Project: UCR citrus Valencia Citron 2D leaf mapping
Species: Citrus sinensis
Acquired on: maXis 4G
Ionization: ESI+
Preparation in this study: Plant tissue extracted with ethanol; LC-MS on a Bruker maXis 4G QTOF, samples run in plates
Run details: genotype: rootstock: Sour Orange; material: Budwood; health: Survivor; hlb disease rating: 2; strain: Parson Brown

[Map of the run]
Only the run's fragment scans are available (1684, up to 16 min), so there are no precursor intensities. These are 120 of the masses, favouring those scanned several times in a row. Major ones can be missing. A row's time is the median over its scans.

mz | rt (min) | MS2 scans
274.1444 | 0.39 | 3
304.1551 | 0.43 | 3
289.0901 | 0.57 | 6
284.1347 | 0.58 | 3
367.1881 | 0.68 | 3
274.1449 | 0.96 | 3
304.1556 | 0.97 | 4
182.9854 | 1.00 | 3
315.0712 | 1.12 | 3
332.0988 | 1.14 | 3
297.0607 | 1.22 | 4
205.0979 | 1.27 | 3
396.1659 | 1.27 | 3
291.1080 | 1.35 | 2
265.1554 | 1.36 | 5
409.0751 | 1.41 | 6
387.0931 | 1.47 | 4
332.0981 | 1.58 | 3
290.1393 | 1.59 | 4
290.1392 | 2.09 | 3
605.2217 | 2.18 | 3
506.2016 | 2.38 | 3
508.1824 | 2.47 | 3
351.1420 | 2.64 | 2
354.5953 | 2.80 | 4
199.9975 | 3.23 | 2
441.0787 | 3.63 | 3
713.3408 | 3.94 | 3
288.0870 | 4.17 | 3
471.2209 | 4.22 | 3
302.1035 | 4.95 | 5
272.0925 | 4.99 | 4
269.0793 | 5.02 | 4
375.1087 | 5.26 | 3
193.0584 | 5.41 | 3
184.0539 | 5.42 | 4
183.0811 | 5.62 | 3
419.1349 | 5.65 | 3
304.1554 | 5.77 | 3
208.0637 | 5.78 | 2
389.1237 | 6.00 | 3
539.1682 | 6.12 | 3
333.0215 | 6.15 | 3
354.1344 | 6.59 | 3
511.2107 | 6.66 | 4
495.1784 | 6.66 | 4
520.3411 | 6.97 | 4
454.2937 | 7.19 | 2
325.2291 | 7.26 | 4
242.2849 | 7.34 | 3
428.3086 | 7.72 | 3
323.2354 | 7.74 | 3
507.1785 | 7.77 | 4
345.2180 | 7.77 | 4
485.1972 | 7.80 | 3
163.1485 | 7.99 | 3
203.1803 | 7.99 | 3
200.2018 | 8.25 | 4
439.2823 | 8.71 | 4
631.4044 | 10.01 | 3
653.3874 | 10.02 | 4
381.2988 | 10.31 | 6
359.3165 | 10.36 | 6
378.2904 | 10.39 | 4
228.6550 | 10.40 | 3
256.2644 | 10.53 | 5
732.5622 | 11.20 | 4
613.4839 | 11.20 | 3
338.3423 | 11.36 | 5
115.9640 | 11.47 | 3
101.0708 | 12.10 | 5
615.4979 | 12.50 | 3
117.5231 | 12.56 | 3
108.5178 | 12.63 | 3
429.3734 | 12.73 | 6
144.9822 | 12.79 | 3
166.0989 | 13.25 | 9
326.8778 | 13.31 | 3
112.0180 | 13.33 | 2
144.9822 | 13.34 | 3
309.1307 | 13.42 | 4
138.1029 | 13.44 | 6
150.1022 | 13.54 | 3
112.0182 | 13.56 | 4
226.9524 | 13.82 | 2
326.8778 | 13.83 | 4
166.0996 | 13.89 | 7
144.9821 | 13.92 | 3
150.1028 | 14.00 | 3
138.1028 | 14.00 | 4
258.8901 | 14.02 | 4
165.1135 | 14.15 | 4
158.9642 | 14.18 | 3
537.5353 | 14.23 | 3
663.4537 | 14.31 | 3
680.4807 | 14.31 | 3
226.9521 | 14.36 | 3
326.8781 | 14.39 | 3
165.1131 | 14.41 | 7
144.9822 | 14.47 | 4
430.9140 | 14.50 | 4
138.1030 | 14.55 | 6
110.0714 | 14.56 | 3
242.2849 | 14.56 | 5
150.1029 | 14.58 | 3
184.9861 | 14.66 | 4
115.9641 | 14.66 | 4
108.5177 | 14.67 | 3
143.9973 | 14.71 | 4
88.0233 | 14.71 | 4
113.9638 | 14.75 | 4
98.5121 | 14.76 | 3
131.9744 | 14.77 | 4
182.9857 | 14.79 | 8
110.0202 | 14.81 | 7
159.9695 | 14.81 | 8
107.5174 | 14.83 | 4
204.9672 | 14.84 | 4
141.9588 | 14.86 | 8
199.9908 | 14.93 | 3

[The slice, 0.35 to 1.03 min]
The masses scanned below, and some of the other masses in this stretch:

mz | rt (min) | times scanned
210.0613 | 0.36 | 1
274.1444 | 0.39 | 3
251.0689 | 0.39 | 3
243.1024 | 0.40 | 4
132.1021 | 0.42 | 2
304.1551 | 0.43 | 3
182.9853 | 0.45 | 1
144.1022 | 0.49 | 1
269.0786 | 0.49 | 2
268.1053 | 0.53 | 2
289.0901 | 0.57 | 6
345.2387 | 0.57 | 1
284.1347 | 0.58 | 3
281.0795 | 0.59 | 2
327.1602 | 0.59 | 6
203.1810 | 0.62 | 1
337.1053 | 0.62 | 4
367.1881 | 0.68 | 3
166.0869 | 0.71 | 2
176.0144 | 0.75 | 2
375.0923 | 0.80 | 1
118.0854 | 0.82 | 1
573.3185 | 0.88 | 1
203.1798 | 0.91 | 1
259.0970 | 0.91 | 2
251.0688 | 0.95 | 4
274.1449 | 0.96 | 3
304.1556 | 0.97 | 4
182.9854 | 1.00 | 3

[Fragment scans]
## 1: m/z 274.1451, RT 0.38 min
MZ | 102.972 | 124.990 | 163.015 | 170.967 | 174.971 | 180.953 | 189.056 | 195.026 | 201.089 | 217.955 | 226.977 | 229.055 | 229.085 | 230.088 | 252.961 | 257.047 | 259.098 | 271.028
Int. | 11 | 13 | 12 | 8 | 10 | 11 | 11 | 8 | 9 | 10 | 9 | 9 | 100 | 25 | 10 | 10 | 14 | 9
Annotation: Best ion formula, uncertain: C16H20NO3+. A better scan would help confirm this.

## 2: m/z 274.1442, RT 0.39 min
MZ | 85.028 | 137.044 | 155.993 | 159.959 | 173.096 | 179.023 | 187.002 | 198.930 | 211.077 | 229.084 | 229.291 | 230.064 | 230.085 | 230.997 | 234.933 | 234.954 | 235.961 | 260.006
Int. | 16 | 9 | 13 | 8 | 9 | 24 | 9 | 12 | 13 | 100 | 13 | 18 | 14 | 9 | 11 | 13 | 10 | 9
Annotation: Best ion formula, uncertain: C16H20NO3+. Estimated probability 0.82.
Peak formulas, by exact mass: 85.028 C4H5O2+ | 173.096 C12H13O+ | 211.077 C14H11O2+ | 229.084 C14H13O3+ (loss of C2H7N)

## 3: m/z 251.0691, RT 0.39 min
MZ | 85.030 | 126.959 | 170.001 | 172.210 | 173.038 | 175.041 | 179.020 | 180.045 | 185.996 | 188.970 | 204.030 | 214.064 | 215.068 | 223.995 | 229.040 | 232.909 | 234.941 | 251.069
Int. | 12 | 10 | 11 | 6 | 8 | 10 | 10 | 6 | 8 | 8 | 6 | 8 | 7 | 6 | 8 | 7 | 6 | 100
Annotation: Composition C14H12NaO3+; not identified further. This ion alone may not settle the call.

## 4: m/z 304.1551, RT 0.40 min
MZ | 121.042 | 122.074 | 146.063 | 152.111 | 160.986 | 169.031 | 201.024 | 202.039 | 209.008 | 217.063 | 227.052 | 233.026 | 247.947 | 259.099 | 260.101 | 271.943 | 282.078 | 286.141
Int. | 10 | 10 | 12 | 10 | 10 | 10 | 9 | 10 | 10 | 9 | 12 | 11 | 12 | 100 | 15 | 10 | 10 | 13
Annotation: Best ion formula, uncertain: C17H22NO4+.

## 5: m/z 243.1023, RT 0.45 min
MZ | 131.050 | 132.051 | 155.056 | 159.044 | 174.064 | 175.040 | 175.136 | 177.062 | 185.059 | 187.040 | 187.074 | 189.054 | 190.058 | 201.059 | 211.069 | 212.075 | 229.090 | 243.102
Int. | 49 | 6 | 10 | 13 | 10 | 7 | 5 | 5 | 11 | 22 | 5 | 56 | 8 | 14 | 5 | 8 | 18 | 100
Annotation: Likely formula C15H14O3 ([M+H]+, ion C15H15O3+). Estimated probability 0.82. Class: Coumarins and derivatives.
Peak formulas, by exact mass: 131.050 C9H7O+ | 159.044 C10H7O2+ (loss of C5H8O) | 175.040 C10H7O3+ (loss of C5H8) | 185.059 C12H9O2+ (loss of C3H6O) | 187.040 C11H7O3+ (loss of C4H8) | 187.074 C12H11O2+ (loss of C3H4O) | 189.054 C11H9O3+ (loss of C4H6) | 243.102 C15H15O3+ (precursor)
Possible structures (probability): Meranzin, COc1ccc2ccc(=O)oc2c1CC(O)C(C)(C)O as [M+H-2H2O]+ 0.14 | Auraptenol, C=C(C)C(O)Cc1c(OC)ccc2ccc(=O)oc12 as [M+H-H2O]+ 0.09 | none of these 0.77

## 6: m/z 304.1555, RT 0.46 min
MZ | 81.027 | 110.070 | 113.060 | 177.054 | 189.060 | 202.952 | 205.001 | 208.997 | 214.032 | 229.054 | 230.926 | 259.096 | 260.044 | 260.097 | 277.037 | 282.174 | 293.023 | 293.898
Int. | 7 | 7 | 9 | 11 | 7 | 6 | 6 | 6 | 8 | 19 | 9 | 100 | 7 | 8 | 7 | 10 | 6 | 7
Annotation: Best ion formula, uncertain: C17H22NO4+. A better scan would help confirm this. Estimated probability 0.85.
Peak formulas, by exact mass: 113.060 C6H9O2+ | 177.054 C10H9O3+ | 259.096 C15H15O4+ (loss of C2H7N)

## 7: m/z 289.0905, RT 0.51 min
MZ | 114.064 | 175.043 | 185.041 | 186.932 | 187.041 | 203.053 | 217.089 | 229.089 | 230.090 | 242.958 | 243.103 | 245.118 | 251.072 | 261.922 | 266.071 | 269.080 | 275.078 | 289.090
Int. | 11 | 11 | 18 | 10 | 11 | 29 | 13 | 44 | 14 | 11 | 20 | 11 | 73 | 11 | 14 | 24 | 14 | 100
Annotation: Composition C10H18NaO8+; not identified further. A better scan would help confirm this.

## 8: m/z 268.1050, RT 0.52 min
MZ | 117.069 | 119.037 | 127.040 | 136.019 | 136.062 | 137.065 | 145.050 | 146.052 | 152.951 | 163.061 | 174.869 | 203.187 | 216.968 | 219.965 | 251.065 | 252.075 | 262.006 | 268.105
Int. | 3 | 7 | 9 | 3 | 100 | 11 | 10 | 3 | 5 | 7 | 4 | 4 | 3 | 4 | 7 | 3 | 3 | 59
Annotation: [M+H]+ of C10H13N5O4, probably Adenosine, Nc1ncnc2c1ncn2C1OC(CO)C(O)C1O. Estimated probability 0.74.
Peak formulas, by exact mass: 127.040 C6H7O3+ | 136.062 C5H6N5+ protonated adenine | 163.061 C7H7N4O+ | 268.105 C10H14N5O4+ (precursor)
Possible structures for C10H13N5O4 [M+H]+ (probability): Adenosine, Nc1ncnc2c1ncn2C1OC(CO)C(O)C1O 0.74 | none of these 0.26

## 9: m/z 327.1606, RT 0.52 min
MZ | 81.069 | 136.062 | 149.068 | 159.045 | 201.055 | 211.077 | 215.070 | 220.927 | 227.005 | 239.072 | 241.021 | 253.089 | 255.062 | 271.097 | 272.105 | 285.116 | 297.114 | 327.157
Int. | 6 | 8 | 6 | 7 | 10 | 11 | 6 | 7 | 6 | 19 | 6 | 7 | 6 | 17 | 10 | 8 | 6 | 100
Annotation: Best ion formula, uncertain: C20H23O4+. A better scan would help confirm this.

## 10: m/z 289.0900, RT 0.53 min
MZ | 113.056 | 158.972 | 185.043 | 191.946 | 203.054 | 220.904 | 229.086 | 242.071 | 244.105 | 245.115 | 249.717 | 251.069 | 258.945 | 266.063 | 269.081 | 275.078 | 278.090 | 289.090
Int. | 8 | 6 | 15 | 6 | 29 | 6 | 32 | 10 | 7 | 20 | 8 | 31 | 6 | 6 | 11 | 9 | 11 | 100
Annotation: Composition C10H18NaO8+; not identified further. A better scan would help confirm this.

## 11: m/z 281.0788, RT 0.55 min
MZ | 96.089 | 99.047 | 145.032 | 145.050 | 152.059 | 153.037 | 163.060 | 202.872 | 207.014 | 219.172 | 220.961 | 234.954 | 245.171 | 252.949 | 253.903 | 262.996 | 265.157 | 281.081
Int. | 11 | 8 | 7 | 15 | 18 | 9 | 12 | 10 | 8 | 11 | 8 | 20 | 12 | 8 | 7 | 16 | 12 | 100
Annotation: Composition C15H14NaO4+; not identified further. This ion alone may not settle the call.

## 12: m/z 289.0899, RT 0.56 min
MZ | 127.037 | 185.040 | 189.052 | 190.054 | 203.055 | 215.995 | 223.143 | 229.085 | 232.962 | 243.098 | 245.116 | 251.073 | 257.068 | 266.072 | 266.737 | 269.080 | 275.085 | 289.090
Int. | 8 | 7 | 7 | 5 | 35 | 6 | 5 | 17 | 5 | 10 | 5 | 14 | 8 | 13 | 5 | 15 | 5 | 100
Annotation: Composition C10H18NaO8+; not identified further. A better scan would help confirm this.

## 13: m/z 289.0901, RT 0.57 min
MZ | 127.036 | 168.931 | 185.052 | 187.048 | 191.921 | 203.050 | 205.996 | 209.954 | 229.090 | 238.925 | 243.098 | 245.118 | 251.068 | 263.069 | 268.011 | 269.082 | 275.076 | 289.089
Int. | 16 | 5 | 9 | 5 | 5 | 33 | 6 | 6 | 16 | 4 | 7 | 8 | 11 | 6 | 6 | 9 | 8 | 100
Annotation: Composition C10H18NaO8+; not identified further. A better scan would help confirm this.

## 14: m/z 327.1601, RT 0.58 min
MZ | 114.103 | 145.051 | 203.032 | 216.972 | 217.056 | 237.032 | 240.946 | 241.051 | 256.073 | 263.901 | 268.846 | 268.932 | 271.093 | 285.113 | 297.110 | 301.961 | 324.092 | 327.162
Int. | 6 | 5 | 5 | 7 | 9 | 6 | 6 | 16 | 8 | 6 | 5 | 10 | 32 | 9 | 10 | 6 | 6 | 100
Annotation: Best ion formula, uncertain: C20H23O4+.

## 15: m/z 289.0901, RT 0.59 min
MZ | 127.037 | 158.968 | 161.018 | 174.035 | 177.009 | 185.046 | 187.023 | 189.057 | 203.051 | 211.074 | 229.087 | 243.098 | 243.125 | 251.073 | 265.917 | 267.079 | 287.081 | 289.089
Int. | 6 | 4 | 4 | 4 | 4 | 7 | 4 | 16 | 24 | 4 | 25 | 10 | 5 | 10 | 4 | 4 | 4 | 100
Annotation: Composition C10H18NaO8+; not identified further. A better scan would help confirm this.

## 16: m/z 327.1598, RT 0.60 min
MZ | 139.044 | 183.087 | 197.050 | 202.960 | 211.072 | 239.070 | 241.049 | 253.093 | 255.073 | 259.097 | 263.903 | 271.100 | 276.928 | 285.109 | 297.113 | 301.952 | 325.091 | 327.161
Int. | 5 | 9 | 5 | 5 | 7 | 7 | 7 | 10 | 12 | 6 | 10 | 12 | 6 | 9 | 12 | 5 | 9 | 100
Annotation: Best ion formula, uncertain: C20H23O4+.

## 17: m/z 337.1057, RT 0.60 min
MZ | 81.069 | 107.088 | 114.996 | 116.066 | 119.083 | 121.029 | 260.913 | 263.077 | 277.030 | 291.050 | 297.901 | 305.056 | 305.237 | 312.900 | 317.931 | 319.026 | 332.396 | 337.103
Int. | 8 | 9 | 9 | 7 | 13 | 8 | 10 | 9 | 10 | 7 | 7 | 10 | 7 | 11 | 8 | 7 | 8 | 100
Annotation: Best ion formula, uncertain: C16H21N2O2S2+. A better scan would help confirm this.

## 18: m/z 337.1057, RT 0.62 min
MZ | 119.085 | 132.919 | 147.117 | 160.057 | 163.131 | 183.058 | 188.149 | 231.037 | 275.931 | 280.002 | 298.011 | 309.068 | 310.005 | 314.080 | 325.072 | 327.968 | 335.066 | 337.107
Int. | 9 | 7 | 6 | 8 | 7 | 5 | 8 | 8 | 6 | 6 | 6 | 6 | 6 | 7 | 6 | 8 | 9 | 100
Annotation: Best ion formula, uncertain: C16H21N2O2S2+. A better scan would help confirm this.

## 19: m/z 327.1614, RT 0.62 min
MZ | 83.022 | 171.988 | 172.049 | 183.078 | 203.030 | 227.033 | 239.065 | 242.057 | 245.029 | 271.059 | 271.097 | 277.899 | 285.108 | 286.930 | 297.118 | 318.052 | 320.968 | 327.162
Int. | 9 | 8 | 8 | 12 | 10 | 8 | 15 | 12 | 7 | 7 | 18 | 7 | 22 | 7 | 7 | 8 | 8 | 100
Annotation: Best ion formula, uncertain: C20H23O4+. A better scan would help confirm this.

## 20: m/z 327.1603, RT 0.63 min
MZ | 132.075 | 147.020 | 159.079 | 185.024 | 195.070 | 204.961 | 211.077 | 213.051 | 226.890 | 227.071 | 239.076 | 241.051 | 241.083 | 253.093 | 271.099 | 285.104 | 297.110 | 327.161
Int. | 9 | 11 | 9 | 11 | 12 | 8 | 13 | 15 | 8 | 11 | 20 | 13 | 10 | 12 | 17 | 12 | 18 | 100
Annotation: Best ion formula, uncertain: C20H23O4+.

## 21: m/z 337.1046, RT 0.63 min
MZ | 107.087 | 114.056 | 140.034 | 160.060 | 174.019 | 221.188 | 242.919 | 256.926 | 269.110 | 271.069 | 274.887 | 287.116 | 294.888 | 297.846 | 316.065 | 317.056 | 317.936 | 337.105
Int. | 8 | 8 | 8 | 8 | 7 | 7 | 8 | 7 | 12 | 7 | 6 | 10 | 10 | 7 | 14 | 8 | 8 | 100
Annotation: Best ion formula, uncertain: C16H21N2O2S2+. A better scan would help confirm this.

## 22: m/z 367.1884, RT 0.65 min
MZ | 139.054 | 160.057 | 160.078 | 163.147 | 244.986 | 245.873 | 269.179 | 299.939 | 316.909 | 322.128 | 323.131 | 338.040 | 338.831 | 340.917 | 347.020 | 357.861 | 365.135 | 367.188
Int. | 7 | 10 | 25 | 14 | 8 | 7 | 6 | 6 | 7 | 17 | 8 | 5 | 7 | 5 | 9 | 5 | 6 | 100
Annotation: Composition C18H27N2O6+; not identified further. A better scan would help confirm this.

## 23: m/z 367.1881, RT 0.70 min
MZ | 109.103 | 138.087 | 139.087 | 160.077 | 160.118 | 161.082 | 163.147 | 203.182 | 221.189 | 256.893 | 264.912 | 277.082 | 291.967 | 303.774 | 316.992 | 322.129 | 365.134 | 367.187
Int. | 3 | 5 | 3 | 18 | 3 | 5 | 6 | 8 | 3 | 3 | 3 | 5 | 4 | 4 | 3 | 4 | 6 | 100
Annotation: Composition C18H27N2O6+; not identified further. A better scan would help confirm this.

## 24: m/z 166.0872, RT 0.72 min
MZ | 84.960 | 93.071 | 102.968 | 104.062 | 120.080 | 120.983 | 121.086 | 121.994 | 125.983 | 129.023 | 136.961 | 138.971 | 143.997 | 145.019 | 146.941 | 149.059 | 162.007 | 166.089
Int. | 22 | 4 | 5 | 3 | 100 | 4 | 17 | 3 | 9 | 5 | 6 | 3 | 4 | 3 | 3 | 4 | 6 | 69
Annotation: Formula candidates: C9H12NO2+ 0.63. Top candidate: [M+H]+ of C9H11NO2. Under C9H12NO2+: assigned product ions: 120.080 C8H10N+, 93.071 C7H9+.

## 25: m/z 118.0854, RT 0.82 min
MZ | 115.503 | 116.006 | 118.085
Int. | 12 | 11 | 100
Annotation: Best ion formula, uncertain: C5H12NO2+. A better scan would help confirm this.

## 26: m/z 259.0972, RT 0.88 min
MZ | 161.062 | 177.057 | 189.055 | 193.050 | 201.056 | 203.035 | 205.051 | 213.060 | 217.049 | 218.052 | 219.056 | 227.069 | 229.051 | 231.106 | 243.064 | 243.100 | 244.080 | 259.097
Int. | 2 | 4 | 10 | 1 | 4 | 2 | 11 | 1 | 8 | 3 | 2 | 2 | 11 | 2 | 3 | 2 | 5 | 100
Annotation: Likely formula C15H14O4 ([M+H]+, ion C15H15O4+). Estimated probability 0.71.
Peak formulas, by exact mass: 189.055 C11H9O3+ (loss of C4H6O) | 193.050 C10H9O4+ (loss of C5H6) | 201.056 C12H9O3+ (loss of C3H6O) | 203.035 C11H7O4+ (loss of C4H8) | 205.051 C11H9O4+ (loss of C4H6) | 217.049 C12H9O4+ (loss of C3H6) | 227.069 C14H11O3+ (loss of CH4O) | 229.051 C13H9O4+ (loss of C2H6) | 243.064 C14H11O4+ (loss of CH4) | 259.097 C15H15O4+ (precursor)

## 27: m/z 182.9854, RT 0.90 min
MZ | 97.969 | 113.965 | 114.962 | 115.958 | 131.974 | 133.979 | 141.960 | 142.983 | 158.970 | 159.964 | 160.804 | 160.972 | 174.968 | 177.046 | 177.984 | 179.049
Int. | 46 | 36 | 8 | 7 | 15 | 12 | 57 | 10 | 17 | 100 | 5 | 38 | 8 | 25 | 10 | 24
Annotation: Likely inorganic or metal-containing ion. Estimated probability 0.80.

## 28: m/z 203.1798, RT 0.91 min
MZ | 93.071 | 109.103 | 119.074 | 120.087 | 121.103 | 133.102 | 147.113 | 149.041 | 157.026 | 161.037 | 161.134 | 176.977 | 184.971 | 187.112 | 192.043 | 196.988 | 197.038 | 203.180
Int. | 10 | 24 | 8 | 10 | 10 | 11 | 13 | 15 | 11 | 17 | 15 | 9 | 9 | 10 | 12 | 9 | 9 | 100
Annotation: Best ion formula, uncertain: C15H23+.

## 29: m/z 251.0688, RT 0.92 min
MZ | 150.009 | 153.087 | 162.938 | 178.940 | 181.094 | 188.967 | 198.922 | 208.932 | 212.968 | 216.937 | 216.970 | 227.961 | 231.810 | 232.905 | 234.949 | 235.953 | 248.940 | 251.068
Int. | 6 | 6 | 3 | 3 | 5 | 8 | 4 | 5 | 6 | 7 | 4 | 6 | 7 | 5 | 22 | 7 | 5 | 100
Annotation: Composition C14H12NaO3+; not identified further. This ion alone may not settle the call.

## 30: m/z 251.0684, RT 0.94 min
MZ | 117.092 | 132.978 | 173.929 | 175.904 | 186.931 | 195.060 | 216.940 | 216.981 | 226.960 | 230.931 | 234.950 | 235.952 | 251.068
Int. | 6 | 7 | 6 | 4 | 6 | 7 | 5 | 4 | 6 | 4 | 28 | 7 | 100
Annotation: Composition C14H12NaO3+; not identified further. This ion alone may not settle the call.

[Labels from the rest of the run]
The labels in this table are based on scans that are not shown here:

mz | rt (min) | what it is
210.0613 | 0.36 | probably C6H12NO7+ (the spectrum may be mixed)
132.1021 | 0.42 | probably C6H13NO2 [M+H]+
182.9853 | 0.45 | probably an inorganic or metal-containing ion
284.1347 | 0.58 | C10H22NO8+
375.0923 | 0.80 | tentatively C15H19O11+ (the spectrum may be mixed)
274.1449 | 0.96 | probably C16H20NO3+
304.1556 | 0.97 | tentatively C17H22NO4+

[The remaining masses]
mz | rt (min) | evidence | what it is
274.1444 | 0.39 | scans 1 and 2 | tentatively C16H20NO3+
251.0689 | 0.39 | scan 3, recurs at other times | probably C14H12NaO3+ (perhaps background, or a peak's tail)
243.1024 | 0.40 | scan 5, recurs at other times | probably C15H14O3 [M+H]+ (perhaps background, or a peak's tail)
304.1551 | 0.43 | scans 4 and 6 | tentatively C17H22NO4+
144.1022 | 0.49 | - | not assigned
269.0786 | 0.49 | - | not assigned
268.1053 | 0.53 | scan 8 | likely Adenosine, C10H13N5O4 [M+H]+
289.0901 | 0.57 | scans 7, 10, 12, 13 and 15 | probably C10H18NaO8+
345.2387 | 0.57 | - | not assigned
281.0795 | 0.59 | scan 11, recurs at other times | probably C15H14NaO4+ (perhaps background, or a peak's tail)
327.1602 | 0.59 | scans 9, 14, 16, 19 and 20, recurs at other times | tentatively C20H23O4+ (perhaps background, or a peak's tail)
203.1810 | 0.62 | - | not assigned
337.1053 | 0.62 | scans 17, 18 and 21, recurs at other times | tentatively C16H21N2O2S2+ (perhaps background, or a peak's tail)
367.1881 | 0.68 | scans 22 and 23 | probably C18H27N2O6+
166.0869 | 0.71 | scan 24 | not assigned
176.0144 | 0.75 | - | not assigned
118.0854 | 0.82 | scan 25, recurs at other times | tentatively C5H12NO2+ (perhaps background, or a peak's tail)
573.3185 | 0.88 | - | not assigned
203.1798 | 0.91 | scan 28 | tentatively C15H23+
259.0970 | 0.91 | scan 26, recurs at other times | probably C15H14O4 [M+H]+ (perhaps background, or a peak's tail)
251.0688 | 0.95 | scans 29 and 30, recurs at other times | probably C14H12NaO3+ (perhaps background, or a peak's tail)
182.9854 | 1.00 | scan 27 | probably an inorganic or metal-containing ion